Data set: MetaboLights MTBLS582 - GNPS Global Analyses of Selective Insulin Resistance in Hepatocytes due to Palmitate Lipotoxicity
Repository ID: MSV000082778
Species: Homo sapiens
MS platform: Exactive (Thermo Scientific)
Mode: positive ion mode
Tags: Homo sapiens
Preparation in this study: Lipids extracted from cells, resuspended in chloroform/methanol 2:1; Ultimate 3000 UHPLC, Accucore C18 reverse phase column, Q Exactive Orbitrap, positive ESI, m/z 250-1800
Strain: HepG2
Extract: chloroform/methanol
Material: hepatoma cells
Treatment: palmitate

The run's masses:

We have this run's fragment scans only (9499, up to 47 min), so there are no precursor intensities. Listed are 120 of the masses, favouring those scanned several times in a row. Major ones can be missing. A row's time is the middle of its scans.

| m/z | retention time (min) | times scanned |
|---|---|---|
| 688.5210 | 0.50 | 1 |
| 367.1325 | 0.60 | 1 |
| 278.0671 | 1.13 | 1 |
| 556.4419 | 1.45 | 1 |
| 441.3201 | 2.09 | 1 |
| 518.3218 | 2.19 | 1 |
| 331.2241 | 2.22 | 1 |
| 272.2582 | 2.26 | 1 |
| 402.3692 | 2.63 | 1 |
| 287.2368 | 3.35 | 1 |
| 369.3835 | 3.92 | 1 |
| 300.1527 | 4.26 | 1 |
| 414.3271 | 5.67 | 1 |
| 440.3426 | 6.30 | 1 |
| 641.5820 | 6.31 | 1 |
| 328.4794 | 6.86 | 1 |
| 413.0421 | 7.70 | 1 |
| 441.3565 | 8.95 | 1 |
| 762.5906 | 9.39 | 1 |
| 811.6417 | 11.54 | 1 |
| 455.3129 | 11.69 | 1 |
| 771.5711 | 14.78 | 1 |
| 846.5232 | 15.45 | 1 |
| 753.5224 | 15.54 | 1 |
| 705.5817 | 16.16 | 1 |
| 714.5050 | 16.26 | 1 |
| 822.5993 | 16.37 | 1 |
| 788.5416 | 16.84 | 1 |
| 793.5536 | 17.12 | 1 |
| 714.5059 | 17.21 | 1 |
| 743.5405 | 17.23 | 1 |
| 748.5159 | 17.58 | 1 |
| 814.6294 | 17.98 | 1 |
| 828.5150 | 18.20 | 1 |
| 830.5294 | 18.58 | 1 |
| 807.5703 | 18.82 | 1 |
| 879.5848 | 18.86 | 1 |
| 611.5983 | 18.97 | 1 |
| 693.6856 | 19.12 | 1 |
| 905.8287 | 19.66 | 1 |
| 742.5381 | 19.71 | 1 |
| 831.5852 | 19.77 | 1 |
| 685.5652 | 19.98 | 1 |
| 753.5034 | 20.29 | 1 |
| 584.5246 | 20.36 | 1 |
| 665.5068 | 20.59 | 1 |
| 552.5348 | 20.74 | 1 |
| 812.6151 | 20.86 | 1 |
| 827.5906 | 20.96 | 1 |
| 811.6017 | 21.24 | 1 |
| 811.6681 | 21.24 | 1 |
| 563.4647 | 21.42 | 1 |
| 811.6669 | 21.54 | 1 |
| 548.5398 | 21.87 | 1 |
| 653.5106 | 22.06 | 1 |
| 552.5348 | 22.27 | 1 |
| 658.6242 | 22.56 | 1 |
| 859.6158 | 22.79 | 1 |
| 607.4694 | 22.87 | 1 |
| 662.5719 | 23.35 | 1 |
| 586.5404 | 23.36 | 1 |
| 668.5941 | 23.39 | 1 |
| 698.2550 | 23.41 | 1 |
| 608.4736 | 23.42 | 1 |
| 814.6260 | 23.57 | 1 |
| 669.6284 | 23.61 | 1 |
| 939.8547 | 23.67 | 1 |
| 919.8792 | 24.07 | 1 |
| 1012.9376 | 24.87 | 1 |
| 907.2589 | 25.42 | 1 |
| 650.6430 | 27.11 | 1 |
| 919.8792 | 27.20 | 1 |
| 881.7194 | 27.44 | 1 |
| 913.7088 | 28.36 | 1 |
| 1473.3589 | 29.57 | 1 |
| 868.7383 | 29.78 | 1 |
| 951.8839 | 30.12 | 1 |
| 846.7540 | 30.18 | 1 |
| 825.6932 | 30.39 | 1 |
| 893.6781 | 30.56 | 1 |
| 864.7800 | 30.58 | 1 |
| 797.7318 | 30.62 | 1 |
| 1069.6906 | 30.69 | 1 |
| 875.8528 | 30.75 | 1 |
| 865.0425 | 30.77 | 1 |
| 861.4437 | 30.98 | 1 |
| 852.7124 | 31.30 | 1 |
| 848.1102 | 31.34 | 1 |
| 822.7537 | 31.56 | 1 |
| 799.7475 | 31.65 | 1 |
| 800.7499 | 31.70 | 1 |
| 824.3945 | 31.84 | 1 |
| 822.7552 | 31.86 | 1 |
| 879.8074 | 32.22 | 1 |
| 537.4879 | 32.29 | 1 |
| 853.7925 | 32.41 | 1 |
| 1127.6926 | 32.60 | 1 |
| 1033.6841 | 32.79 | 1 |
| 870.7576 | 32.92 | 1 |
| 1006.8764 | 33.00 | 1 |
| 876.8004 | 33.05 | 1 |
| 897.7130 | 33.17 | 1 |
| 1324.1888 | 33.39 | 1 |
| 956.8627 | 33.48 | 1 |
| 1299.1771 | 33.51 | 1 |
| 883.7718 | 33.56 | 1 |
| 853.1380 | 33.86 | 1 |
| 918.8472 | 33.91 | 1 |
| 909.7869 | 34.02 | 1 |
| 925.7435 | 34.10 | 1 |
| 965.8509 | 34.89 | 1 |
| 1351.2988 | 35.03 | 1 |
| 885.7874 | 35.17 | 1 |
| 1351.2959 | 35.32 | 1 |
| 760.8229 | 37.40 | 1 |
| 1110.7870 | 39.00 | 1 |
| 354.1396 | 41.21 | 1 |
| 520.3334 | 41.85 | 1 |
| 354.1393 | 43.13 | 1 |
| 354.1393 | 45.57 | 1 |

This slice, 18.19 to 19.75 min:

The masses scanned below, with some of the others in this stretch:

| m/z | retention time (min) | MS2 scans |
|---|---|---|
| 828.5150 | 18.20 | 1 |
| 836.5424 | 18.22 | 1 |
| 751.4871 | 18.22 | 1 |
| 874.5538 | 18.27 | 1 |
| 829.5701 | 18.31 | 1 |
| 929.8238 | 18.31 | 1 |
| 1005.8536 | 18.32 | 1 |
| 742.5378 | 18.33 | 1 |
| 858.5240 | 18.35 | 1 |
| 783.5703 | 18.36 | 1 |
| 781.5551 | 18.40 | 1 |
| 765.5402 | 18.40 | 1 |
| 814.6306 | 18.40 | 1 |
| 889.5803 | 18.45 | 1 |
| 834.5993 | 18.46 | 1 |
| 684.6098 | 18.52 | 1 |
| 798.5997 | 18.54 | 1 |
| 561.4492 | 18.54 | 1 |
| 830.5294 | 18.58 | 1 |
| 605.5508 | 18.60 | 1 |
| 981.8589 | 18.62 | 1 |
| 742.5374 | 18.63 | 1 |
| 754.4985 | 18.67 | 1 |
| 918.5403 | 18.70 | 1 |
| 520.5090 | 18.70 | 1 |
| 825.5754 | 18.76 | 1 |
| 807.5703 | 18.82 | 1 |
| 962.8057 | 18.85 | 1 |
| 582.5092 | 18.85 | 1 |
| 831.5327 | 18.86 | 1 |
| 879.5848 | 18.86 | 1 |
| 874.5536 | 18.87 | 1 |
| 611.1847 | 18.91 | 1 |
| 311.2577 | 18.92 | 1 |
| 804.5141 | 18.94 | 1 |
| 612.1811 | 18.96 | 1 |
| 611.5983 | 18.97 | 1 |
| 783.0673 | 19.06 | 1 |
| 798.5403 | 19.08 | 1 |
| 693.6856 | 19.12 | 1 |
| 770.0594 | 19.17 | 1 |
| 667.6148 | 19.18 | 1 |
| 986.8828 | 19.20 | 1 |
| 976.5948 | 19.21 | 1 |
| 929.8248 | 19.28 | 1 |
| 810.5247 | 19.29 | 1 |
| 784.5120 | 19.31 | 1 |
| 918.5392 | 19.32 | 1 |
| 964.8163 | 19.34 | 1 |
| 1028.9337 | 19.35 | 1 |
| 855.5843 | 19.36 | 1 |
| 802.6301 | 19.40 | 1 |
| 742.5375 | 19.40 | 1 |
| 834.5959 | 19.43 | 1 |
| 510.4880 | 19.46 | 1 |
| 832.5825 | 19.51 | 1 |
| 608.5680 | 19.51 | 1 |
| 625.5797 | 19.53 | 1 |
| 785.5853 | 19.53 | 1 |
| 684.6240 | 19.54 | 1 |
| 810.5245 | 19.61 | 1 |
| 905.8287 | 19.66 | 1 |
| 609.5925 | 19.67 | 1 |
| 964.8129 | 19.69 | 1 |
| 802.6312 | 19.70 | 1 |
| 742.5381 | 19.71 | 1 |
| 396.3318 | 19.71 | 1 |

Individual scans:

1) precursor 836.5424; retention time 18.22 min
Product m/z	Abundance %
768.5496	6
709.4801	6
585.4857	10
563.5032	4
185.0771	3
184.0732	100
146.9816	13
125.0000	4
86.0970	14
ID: Ion formula probably C46H79NO10P+. This spectrum alone may not be enough to confirm it.
Assigned peaks:
- 184.0732 C5H15NO4P+

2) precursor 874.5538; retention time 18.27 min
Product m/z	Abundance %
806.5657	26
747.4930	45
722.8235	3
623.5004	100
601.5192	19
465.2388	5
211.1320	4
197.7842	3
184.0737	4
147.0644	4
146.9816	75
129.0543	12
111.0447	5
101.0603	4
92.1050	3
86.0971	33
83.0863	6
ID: Fragments with one fitting formula: 86.0971 C5H12N+, 83.0863 C6H11+.

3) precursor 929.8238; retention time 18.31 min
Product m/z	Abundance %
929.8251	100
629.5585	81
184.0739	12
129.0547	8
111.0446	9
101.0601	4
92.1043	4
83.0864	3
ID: Fragments with one fitting formula: 129.0547 C6H9O3+, 111.0446 C6H7O2+, 101.0601 C5H9O2+.

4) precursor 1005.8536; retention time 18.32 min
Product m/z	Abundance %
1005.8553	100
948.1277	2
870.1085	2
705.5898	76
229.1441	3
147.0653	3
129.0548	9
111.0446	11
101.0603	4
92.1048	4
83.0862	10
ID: Fragments with one fitting formula: 129.0548 C6H9O3+, 111.0446 C6H7O2+, 101.0603 C5H9O2+, 83.0862 C6H11+.

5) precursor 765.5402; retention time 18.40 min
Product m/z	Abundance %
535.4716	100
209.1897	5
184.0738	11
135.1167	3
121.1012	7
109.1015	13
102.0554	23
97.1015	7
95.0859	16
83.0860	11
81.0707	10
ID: The ion is C42H79NaO8P+. Another ion of the same compound would help confirm this.
Assigned peaks:
- 81.0707 C6H9+
- 83.0860 C6H11+
- 95.0859 C7H11+
- 97.1015 C7H13+
- 109.1015 C8H13+
- 121.1012 C9H13+
- 535.4716 C32H64NaO4+

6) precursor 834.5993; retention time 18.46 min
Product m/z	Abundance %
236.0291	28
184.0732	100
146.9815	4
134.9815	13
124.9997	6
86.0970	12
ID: [M+H]+ of PC 40:6, C48H84NO8P.
Assigned peaks:
- 86.0970 C5H12N+
- 124.9997 C2H6O4P+
- 184.0732 C5H15NO4P+

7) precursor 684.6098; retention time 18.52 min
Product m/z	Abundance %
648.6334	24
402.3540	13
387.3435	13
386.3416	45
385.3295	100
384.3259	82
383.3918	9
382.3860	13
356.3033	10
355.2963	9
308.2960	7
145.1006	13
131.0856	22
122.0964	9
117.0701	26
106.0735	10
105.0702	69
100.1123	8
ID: Fragments with one fitting formula: 131.0856 C10H11+, 122.0964 C8H12N+, 117.0701 C9H9+, 105.0702 C8H9+, 100.1123 C6H14N+.

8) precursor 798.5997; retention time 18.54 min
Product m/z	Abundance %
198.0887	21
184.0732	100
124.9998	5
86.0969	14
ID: The ion is C45H85NO8P+. Class: Glycerophospholipids.
Assigned peaks:
- 86.0969 C5H12N+
- 124.9998 C2H6O4P+
- 184.0732 C5H15NO4P+
- 198.0887 C10H14O4+•

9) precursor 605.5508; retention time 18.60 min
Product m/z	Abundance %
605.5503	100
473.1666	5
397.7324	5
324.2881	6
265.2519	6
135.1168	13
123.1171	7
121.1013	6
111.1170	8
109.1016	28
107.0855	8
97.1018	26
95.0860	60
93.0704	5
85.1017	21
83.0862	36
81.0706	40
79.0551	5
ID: C39H73O4+; most likely C39H74O5 as [M+H-H2O]+. No structure assigned. Class: Glycerolipids.
Assigned peaks:
- 79.0551 C6H7+
- 81.0706 C6H9+
- 83.0862 C6H11+
- 85.1017 C6H13+
- 93.0704 C7H9+
- 95.0860 C7H11+
- 97.1018 C7H13+
- 107.0855 C8H11+
- 109.1016 C8H13+
- 111.1170 C8H15+
- 121.1013 C9H13+
- 123.1171 C9H15+
- 135.1168 C10H15+
- 605.5503 C39H73O4+ (precursor)

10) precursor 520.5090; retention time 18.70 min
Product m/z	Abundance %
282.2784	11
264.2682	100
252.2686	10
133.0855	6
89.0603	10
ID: ceramide; Cer 18:1;O2/16:0; C34H67NO3; [M+H-H2O]+.
Assigned peaks:
- 252.2686 C17H34N+

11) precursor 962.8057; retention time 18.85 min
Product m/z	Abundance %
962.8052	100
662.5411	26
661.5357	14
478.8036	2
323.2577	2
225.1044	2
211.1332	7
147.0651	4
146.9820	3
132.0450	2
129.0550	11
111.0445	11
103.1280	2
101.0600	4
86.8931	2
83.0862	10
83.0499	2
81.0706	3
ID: Fragments with one fitting formula: 129.0550 C6H9O3+, 111.0445 C6H7O2+, 101.0600 C5H9O2+, 83.0862 C6H11+, 83.0499 C5H7O+, 81.0706 C6H9+.

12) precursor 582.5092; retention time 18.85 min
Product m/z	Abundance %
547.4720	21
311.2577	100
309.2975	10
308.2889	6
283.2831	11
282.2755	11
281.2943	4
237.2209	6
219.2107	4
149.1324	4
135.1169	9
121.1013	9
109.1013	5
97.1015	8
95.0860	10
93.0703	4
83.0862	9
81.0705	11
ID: Lipid: DG 16:1_16:1 (C35H64O5, [M+NH4]+).
Assigned peaks:
- 81.0705 C6H9+
- 83.0862 C6H11+
- 95.0860 C7H11+
- 97.1015 C7H13+
- 109.1013 C8H13+
- 121.1013 C9H13+
- 135.1169 C10H15+
- 219.2107 C16H27+

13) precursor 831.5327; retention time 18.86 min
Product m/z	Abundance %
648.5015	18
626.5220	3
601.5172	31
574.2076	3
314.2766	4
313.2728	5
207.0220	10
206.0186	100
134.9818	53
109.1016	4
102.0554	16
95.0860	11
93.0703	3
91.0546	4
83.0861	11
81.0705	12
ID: Fragments with one fitting formula: 102.0554 C4H8NO2+, 95.0860 C7H11+, 83.0861 C6H11+, 81.0705 C6H9+.

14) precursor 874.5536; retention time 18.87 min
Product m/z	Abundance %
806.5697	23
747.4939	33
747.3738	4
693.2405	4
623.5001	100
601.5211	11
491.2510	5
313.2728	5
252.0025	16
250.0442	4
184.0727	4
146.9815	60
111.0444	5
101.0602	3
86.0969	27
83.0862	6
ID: Fragments with one fitting formula: 86.0969 C5H12N+, 83.0862 C6H11+.

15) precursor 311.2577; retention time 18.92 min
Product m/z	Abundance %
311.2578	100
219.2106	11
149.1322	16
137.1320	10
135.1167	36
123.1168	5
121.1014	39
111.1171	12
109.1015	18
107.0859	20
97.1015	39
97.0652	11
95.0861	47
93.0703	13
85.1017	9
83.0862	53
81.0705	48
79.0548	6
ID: The ion is C19H35O3+. Class: Glycerolipids.
Assigned peaks:
- 79.0548 C6H7+
- 81.0705 C6H9+
- 83.0862 C6H11+
- 85.1017 C6H13+
- 93.0703 C7H9+
- 95.0861 C7H11+
- 97.0652 C6H9O+
- 97.1015 C7H13+
- 107.0859 C8H11+
- 109.1015 C8H13+
- 111.1171 C8H15+
- 121.1014 C9H13+
- 123.1168 C9H15+
- 135.1167 C10H15+
- 137.1320 C10H17+
- 149.1322 C11H17+
- 219.2106 C16H27+
- 311.2578 C19H35O3+ (precursor)

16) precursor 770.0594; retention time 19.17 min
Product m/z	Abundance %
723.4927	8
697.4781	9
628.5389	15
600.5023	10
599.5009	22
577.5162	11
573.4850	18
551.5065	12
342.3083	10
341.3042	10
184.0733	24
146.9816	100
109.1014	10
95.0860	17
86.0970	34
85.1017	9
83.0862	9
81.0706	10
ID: Fragments with one fitting formula: 109.1014 C8H13+, 95.0860 C7H11+, 86.0970 C5H12N+, 85.1017 C6H13+, 83.0862 C6H11+, 81.0706 C6H9+.

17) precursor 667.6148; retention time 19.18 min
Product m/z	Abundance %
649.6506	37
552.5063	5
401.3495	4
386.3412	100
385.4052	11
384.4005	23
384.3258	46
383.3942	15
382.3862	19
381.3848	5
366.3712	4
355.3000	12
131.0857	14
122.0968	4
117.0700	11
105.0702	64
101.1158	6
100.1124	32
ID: Fragments with one fitting formula: 131.0857 C10H11+, 117.0700 C9H9+, 105.0702 C8H9+, 100.1124 C6H14N+.

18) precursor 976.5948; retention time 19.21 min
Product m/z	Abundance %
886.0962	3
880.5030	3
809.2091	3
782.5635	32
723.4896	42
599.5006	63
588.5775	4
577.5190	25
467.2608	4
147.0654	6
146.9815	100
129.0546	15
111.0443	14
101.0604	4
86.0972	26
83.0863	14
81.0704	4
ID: Fragments with one fitting formula: 129.0546 C6H9O3+, 111.0443 C6H7O2+, 86.0972 C5H12N+, 83.0863 C6H11+. Possible markers: 86.0972 (leucine or isoleucine immonium).

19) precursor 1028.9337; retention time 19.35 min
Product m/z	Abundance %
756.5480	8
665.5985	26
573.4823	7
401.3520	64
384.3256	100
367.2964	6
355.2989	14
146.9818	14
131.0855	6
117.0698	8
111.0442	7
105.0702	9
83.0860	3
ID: Fragments with one fitting formula: 131.0855 C10H11+, 117.0698 C9H9+, 111.0442 C6H7O2+, 105.0702 C8H9+.

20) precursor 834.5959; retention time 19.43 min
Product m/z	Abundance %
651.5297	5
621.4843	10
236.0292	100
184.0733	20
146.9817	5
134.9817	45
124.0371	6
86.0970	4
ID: The ion is C48H85NO8P+.

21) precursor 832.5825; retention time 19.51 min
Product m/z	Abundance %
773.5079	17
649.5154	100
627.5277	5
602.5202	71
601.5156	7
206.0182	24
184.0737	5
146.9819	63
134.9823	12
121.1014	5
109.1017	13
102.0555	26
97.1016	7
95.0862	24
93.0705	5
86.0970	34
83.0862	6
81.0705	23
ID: Fragments with one fitting formula: 109.1017 C8H13+, 102.0555 C4H8NO2+, 97.1016 C7H13+, 95.0862 C7H11+, 86.0970 C5H12N+, 83.0862 C6H11+, 81.0705 C6H9+.

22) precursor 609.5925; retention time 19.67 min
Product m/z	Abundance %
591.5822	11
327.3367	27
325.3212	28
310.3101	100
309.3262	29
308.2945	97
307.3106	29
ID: The ion is C38H77N2O3+.

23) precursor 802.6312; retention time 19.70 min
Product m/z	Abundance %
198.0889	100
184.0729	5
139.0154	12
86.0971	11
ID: The ion is C45H89NO8P+. Class: Glycerophospholipids.
Assigned peaks:
- 86.0971 C5H12N+
- 139.0154 C3H8O4P+
- 198.0889 C6H17NO4P+
Candidates for C45H89NO8P [M]+, with the chance of each:
- CCCCCCCCC=CCCCCCCCC(=O)OC(COC(=O)CCCCCCCCCCCCCCCCC)COP(=O)(OC)OCC[N+](C)(C)C (in silico): 11%
- something else: 89%

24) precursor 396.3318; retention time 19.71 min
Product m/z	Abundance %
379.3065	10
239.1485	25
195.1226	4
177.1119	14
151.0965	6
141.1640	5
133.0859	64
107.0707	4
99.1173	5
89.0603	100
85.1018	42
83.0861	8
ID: C20H46NO6+; most likely C20H42O6 as [M+NH4]+. No structure assigned. Class: Organooxygen compounds.
Assigned peaks:
- 83.0861 C6H11+
- 85.1018 C6H13+
- 89.0603 C4H9O2+
- 99.1173 C7H15+
- 133.0859 C6H13O3+
- 141.1640 C10H21+
- 151.0965 C6H15O4+
- 177.1119 C8H17O4+
- 195.1226 C8H19O5+
- 379.3065 C20H43O6+
Candidates for C20H42O6 [M+NH4]+, with the chance of each:
- 2-[2-[2-[2-(2-decoxyethoxy)ethoxy]ethoxy]ethoxy]ethanol, CCCCCCCCCCOCCOCCOCCOCCOCCO: 52%
- CCCCC(C)CCCCOCCOCCOCCOCCOCCO: 6%
- CCCCCCC(C)CCOCCOCCOCCOCCOCCO: 5%
- CC(C)CCCCCCCOCCOCCOCCOCCOCCO: 4%
- CCCCCC(C)CCCOCCOCCOCCOCCOCCO: 4%
- something else: 29%

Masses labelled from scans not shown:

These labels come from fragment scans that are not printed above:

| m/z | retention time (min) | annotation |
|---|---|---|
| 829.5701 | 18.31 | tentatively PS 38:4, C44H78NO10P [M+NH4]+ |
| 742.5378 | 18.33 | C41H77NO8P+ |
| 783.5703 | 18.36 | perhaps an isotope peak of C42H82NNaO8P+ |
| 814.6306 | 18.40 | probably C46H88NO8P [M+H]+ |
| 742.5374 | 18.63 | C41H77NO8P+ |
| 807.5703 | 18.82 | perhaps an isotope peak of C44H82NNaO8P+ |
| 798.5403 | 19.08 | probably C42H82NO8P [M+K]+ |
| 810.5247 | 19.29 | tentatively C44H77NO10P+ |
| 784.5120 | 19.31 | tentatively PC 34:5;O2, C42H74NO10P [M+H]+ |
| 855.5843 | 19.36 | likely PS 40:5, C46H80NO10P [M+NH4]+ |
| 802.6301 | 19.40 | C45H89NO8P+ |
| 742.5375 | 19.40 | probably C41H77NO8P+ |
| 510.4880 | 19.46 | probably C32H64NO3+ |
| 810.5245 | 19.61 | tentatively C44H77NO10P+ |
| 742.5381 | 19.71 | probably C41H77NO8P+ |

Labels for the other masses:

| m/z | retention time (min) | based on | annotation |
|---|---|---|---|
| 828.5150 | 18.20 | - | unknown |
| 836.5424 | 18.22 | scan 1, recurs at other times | tentatively C46H79NO10P+ (perhaps background, or a peak's tail) |
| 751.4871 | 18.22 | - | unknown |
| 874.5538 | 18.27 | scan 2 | unknown |
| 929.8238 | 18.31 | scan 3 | unknown |
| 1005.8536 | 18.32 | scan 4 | unknown |
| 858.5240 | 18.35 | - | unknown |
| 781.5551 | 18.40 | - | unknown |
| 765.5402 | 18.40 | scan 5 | probably C42H79NaO8P+ |
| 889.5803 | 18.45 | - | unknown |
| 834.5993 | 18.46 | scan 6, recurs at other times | PC 40:6, C48H84NO8P [M+H]+ (perhaps background, or a peak's tail) |
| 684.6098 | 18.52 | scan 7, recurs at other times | unknown (perhaps background, or a peak's tail) |
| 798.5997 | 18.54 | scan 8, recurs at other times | C45H85NO8P+ (perhaps background, or a peak's tail) |
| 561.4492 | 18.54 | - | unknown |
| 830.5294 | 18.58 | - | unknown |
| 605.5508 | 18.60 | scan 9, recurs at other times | probably C39H74O5 [M+H-H2O]+ (perhaps background, or a peak's tail) |
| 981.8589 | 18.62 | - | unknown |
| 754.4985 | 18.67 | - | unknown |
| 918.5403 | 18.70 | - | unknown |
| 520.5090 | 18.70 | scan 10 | Cer 18:1;O2/16:0, C34H67NO3 [M+H-H2O]+ |
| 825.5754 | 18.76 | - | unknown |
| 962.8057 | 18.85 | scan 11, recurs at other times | unknown (perhaps background, or a peak's tail) |
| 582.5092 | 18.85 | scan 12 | DG 16:1_16:1, C35H64O5 [M+NH4]+ |
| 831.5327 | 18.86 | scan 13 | unknown |
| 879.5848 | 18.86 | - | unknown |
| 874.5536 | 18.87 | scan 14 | unknown |
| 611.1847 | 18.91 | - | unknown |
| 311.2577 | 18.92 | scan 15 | C19H35O3+ |
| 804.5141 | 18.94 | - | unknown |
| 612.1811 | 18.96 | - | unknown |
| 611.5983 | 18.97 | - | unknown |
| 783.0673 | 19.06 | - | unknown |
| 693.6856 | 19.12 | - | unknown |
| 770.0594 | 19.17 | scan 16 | unknown |
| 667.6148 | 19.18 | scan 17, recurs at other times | unknown (perhaps background, or a peak's tail) |
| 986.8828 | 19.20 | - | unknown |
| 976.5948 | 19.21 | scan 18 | unknown |
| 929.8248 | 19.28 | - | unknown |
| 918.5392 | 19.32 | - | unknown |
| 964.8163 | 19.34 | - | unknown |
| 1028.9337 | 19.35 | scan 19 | unknown |
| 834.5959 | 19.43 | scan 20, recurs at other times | probably C48H85NO8P+ (perhaps background, or a peak's tail) |
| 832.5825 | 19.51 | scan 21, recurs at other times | unknown (perhaps background, or a peak's tail) |
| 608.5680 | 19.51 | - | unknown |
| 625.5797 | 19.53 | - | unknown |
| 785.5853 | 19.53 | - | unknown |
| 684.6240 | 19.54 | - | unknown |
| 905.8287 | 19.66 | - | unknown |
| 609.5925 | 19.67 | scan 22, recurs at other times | probably C38H77N2O3+ (perhaps background, or a peak's tail) |
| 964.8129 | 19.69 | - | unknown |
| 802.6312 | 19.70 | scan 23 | C45H89NO8P+ |
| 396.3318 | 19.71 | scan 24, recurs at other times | probably C20H42O6 [M+NH4]+ (perhaps background, or a peak's tail) |